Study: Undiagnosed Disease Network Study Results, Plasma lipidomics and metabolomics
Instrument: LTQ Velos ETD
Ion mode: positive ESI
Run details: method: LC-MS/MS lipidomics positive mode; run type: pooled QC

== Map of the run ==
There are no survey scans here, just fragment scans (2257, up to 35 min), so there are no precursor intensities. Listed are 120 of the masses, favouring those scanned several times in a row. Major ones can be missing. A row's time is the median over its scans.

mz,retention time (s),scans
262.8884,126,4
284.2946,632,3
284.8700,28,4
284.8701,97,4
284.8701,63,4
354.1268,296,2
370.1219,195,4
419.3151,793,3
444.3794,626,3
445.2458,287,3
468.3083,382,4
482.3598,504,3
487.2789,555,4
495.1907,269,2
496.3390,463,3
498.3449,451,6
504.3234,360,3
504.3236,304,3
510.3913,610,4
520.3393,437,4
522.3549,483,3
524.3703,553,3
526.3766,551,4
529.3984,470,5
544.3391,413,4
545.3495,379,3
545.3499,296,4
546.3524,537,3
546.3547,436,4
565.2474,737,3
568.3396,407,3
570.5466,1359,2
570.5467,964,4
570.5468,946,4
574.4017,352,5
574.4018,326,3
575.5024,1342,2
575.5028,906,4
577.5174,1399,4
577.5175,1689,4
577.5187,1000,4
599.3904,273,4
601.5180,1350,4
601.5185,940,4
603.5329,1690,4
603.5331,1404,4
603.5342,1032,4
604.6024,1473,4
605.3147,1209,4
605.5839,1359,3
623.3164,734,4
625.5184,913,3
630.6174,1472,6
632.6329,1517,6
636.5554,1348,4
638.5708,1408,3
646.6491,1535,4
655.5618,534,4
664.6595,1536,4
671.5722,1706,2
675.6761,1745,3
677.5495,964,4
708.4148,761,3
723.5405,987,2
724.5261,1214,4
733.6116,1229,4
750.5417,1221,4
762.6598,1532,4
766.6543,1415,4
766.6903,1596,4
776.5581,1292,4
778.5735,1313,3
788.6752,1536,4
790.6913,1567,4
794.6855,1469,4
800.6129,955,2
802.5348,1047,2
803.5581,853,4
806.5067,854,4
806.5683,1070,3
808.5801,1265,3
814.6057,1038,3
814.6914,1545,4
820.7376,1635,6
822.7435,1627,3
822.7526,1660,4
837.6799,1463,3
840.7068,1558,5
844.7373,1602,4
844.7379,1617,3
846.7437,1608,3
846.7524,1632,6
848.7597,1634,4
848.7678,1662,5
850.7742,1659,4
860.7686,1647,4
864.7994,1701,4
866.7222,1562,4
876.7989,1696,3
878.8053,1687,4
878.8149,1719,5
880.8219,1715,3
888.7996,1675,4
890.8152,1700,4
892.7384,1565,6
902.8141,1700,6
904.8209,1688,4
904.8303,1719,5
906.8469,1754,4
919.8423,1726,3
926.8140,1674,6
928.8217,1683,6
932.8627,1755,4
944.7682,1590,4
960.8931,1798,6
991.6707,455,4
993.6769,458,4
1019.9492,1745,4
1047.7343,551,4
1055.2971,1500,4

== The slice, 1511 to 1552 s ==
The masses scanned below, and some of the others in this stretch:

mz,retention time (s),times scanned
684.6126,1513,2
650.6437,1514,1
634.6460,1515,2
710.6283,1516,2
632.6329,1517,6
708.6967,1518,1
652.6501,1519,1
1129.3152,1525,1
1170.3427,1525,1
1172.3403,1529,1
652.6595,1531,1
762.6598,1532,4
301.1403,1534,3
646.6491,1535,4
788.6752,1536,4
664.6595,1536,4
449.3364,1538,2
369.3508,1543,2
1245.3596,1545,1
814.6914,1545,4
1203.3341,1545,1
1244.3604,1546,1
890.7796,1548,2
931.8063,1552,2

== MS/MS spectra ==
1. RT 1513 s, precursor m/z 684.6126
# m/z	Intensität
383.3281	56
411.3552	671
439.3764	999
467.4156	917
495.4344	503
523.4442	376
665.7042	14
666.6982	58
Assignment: Best ion formula, uncertain: C41H82NO6+. This scan alone may not settle the call.

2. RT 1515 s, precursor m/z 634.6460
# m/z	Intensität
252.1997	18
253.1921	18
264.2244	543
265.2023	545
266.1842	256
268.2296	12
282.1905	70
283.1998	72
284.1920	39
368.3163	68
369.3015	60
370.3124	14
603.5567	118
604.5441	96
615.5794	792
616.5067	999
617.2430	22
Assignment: Best ion formula, uncertain: C42H84NO2+. This scan alone may not settle the call. Much of the strong signal is not assigned to this ion.

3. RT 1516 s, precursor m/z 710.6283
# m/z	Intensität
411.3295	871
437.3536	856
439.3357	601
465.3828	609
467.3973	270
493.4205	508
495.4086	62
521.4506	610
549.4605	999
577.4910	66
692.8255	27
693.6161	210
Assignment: Best ion formula, uncertain: C43H84NO6+. Much of the strong signal is not assigned to this ion.

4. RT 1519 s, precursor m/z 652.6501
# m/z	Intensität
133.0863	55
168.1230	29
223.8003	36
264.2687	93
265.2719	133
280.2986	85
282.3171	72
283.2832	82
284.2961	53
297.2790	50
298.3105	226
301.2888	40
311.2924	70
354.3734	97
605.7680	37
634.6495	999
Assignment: Best ion formula, uncertain: C42H84NO3+. The selected precursor is its M+2 isotope peak.

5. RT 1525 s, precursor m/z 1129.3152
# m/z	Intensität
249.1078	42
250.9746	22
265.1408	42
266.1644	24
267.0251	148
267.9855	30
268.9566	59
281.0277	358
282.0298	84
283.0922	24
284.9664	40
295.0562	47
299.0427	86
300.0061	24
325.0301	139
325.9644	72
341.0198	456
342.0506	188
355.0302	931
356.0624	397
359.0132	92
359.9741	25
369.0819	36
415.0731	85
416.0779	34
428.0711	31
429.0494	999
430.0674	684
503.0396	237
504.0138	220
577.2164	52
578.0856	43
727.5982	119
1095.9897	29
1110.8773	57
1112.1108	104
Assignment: Likely siloxane background ion. This scan alone may not settle the call. (p = 0.93)

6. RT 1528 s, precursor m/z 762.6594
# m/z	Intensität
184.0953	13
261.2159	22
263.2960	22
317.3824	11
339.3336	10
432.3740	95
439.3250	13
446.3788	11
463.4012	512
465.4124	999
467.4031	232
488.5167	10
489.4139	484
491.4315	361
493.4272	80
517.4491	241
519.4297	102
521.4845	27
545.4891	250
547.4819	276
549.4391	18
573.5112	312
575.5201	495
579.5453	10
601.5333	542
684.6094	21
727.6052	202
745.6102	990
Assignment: Best ion formula, uncertain: C47H88NO6+.

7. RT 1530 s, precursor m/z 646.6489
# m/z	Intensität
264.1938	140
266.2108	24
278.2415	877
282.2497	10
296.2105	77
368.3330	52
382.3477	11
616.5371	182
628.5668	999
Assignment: Likely inorganic or metal-containing ion. (p = 0.80)

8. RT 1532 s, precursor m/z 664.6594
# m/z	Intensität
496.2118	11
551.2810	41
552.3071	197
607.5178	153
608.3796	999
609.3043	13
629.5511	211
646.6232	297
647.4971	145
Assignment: Best ion formula, uncertain: C43H86NO3+. This scan alone may not settle the call. Much of the strong signal is not assigned to this ion.

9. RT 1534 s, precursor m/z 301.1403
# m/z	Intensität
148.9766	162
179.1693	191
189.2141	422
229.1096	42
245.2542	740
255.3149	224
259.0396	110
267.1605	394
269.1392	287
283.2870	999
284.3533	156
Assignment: Best ion formula, uncertain: C16H22NaO4+. This scan alone may not settle the call. Much of the strong signal is not assigned to this ion.

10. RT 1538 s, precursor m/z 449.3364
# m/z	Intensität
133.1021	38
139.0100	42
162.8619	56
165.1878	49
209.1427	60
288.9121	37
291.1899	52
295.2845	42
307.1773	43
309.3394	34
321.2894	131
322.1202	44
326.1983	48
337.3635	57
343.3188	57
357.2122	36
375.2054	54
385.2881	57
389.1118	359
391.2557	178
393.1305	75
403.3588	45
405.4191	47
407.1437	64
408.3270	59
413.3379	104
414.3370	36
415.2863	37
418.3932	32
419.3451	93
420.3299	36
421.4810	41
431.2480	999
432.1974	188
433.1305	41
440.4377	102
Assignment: Best ion formula, uncertain: C26H45N2O4+. This scan alone may not settle the call. Much of the strong signal is not assigned to this ion.

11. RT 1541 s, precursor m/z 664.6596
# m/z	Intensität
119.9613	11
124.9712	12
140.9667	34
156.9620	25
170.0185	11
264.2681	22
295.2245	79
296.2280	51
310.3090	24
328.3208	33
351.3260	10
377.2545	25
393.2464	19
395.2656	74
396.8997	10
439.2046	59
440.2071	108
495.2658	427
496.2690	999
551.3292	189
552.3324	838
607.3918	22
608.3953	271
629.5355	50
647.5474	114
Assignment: Best ion formula, uncertain: C43H86NO3+. Much of the strong signal is not assigned to this ion.

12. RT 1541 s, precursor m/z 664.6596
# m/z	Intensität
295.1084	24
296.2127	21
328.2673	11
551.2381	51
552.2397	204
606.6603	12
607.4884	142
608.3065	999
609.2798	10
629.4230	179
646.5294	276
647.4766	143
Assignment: Best ion formula, uncertain: C43H86NO3+. This scan alone may not settle the call. Much of the strong signal is not assigned to this ion.

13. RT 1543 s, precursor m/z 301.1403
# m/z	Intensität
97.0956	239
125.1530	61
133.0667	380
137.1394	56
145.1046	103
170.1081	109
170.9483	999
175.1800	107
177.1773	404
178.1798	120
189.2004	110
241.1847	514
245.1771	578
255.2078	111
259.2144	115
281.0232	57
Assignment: Best ion formula, uncertain: C16H22NaO4+. This scan alone may not settle the call. Much of the strong signal is not assigned to this ion.

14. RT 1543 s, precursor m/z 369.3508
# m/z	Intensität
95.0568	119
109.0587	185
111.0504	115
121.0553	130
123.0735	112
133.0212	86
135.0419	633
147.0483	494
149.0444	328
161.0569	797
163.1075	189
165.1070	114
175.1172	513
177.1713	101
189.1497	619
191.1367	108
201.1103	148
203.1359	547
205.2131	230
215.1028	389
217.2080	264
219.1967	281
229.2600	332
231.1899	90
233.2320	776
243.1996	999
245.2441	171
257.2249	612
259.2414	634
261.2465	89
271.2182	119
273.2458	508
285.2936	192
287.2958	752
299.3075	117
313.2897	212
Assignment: Ion formula C27H45+; adduct and structure open. This scan alone may not settle the call. Much of the strong signal is not assigned to this ion.

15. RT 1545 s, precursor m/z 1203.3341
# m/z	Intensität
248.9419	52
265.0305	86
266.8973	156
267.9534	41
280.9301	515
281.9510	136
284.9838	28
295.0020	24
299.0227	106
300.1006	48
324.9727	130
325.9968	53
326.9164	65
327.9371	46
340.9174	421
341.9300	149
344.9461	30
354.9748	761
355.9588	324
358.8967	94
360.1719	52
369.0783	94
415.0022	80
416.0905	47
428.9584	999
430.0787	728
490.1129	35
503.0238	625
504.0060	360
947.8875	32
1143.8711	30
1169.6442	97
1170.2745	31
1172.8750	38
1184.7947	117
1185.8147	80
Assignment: Likely siloxane background ion. This scan alone may not settle the call. (p = 0.93)

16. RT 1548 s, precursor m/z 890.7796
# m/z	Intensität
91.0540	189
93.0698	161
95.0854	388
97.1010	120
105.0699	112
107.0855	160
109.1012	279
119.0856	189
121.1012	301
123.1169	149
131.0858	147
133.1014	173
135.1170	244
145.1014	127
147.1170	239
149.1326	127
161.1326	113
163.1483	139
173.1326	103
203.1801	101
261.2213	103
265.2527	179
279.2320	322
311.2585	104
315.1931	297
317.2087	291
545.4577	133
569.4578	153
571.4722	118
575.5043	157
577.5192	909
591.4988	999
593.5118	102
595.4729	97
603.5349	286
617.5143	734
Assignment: Best ion formula, uncertain: C55H104NO7+.
Assigned peaks:
  m/z 617.5143 C39H69O5+
  m/z 603.5349 C39H71O4+
  m/z 593.5118 C37H69O5+
  m/z 591.4988 C37H67O5+
  m/z 577.5192 C37H69O4+
  m/z 575.5043 C37H67O4+
  m/z 545.4577 C35H61O4+
  m/z 311.2585 C19H35O3+
  m/z 279.2320 C18H31O2+
  m/z 265.2527 C18H33O+
  m/z 261.2213 C18H29O+
  m/z 203.1801 C15H23+
  m/z 173.1326 C13H17+
  m/z 163.1483 C12H19+
  m/z 161.1326 C12H17+
  m/z 149.1326 C11H17+
  m/z 147.1170 C11H15+
  m/z 145.1014 C11H13+
  m/z 135.1170 C10H15+
  m/z 133.1014 C10H13+
  m/z 131.0858 C10H11+
  m/z 123.1169 C9H15+
  m/z 121.1012 C9H13+
  m/z 119.0856 C9H11+
  m/z 109.1012 C8H13+
  m/z 107.0855 C8H11+
  m/z 105.0699 C8H9+
  m/z 97.1010 C7H13+
  m/z 95.0854 C7H11+
  m/z 93.0698 C7H9+
  m/z 91.0540 C7H7+

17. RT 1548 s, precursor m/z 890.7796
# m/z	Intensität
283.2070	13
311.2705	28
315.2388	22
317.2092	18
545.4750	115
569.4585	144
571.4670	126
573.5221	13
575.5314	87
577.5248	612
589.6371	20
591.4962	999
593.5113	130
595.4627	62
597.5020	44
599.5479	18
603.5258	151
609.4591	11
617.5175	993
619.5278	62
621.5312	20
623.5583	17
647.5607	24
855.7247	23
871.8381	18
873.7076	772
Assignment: Best ion formula, uncertain: C55H104NO7+. This scan alone may not settle the call.

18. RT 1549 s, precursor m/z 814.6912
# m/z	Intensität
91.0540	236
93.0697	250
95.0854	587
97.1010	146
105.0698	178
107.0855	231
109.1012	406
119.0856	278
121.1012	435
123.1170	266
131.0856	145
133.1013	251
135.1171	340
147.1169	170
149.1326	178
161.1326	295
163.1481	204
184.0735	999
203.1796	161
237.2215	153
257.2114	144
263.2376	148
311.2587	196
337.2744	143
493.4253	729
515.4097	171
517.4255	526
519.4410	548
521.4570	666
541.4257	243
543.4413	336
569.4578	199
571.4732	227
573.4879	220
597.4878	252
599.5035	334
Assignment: Lipid: TG 48:5 (C51H88O6, [M+NH4]+). Sum composition; the individual chains are not resolved.
Assigned peaks:
  m/z 599.5035 C39H67O4+
  m/z 597.4878 C39H65O4+
  m/z 573.4879 C37H65O4+
  m/z 571.4732 C37H63O4+
  m/z 569.4578 C37H61O4+
  m/z 543.4413 C35H59O4+
  m/z 541.4257 C35H57O4+
  m/z 521.4570 C33H61O4+
  m/z 519.4410 C33H59O4+
  m/z 517.4255 C33H57O4+
  m/z 515.4097 C33H55O4+
  m/z 493.4253 C31H57O4+
  m/z 337.2744 C21H37O3+
  m/z 311.2587 C19H35O3+
  m/z 263.2376 C18H31O+
  m/z 257.2114 C15H29O3+
  m/z 237.2215 C16H29O+
  m/z 203.1796 C15H23+
  m/z 163.1481 C12H19+
  m/z 161.1326 C12H17+
  m/z 149.1326 C11H17+
  m/z 147.1169 C11H15+
  m/z 135.1171 C10H15+
  m/z 133.1013 C10H13+
  m/z 131.0856 C10H11+
  m/z 123.1170 C9H15+
  m/z 121.1012 C9H13+
  m/z 119.0856 C9H11+
  m/z 109.1012 C8H13+
  m/z 107.0855 C8H11+
  m/z 105.0698 C8H9+
  m/z 97.1010 C7H13+
  m/z 95.0854 C7H11+
  m/z 93.0697 C7H9+
  m/z 91.0540 C7H7+

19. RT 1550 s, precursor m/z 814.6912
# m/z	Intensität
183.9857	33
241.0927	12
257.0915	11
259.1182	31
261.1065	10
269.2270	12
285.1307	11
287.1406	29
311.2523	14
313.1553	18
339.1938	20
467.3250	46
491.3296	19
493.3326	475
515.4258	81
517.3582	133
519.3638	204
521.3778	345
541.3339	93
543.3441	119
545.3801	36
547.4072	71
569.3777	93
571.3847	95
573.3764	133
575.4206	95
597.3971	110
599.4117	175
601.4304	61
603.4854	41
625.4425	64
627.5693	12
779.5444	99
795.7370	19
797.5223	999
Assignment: Best ion formula, uncertain: C51H92NO6+. Much of the strong signal is not assigned to this ion.

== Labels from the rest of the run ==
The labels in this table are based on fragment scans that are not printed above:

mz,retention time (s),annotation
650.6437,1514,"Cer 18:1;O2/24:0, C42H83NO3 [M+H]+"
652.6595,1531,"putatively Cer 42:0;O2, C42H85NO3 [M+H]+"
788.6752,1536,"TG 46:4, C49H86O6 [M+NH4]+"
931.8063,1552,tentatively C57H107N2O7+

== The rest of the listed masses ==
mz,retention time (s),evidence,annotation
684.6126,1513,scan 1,tentatively C41H82NO6+
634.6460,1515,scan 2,tentatively C42H84NO2+ (the spectrum may be mixed)
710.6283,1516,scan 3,tentatively C43H84NO6+ (the spectrum may be mixed)
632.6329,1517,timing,probably [M+H-H2O]+ of the molecule that gives 650.6437 (Cer 18:1;O2/24:0)
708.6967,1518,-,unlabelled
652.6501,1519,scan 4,perhaps an isotope peak of C42H84NO3+
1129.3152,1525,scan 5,probably a siloxane background ion
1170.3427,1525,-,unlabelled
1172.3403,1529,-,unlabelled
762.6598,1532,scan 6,tentatively C47H88NO6+
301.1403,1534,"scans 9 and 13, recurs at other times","tentatively C16H22NaO4+ (the spectrum may be mixed) (perhaps background, or a peak's tail)"
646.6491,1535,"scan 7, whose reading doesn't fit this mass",unlabelled
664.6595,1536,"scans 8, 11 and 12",tentatively C43H86NO3+ (the spectrum may be mixed)
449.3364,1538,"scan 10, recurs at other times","tentatively C26H45N2O4+ (the spectrum may be mixed) (perhaps background, or a peak's tail)"
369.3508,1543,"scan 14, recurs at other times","probably C27H45+ (the spectrum may be mixed) (perhaps background, or a peak's tail)"
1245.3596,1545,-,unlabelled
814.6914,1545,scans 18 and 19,"TG 48:5, C51H88O6 [M+NH4]+"
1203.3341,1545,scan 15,probably a siloxane background ion
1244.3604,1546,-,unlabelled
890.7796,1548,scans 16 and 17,tentatively C55H104NO7+

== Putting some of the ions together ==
- At 1514 s, 2 masses probably come from one molecule, Cer 18:1;O2/24:0 (C42H83NO3): 650.6437 [M+H]+ and 632.6329 [M+H-H2O]+.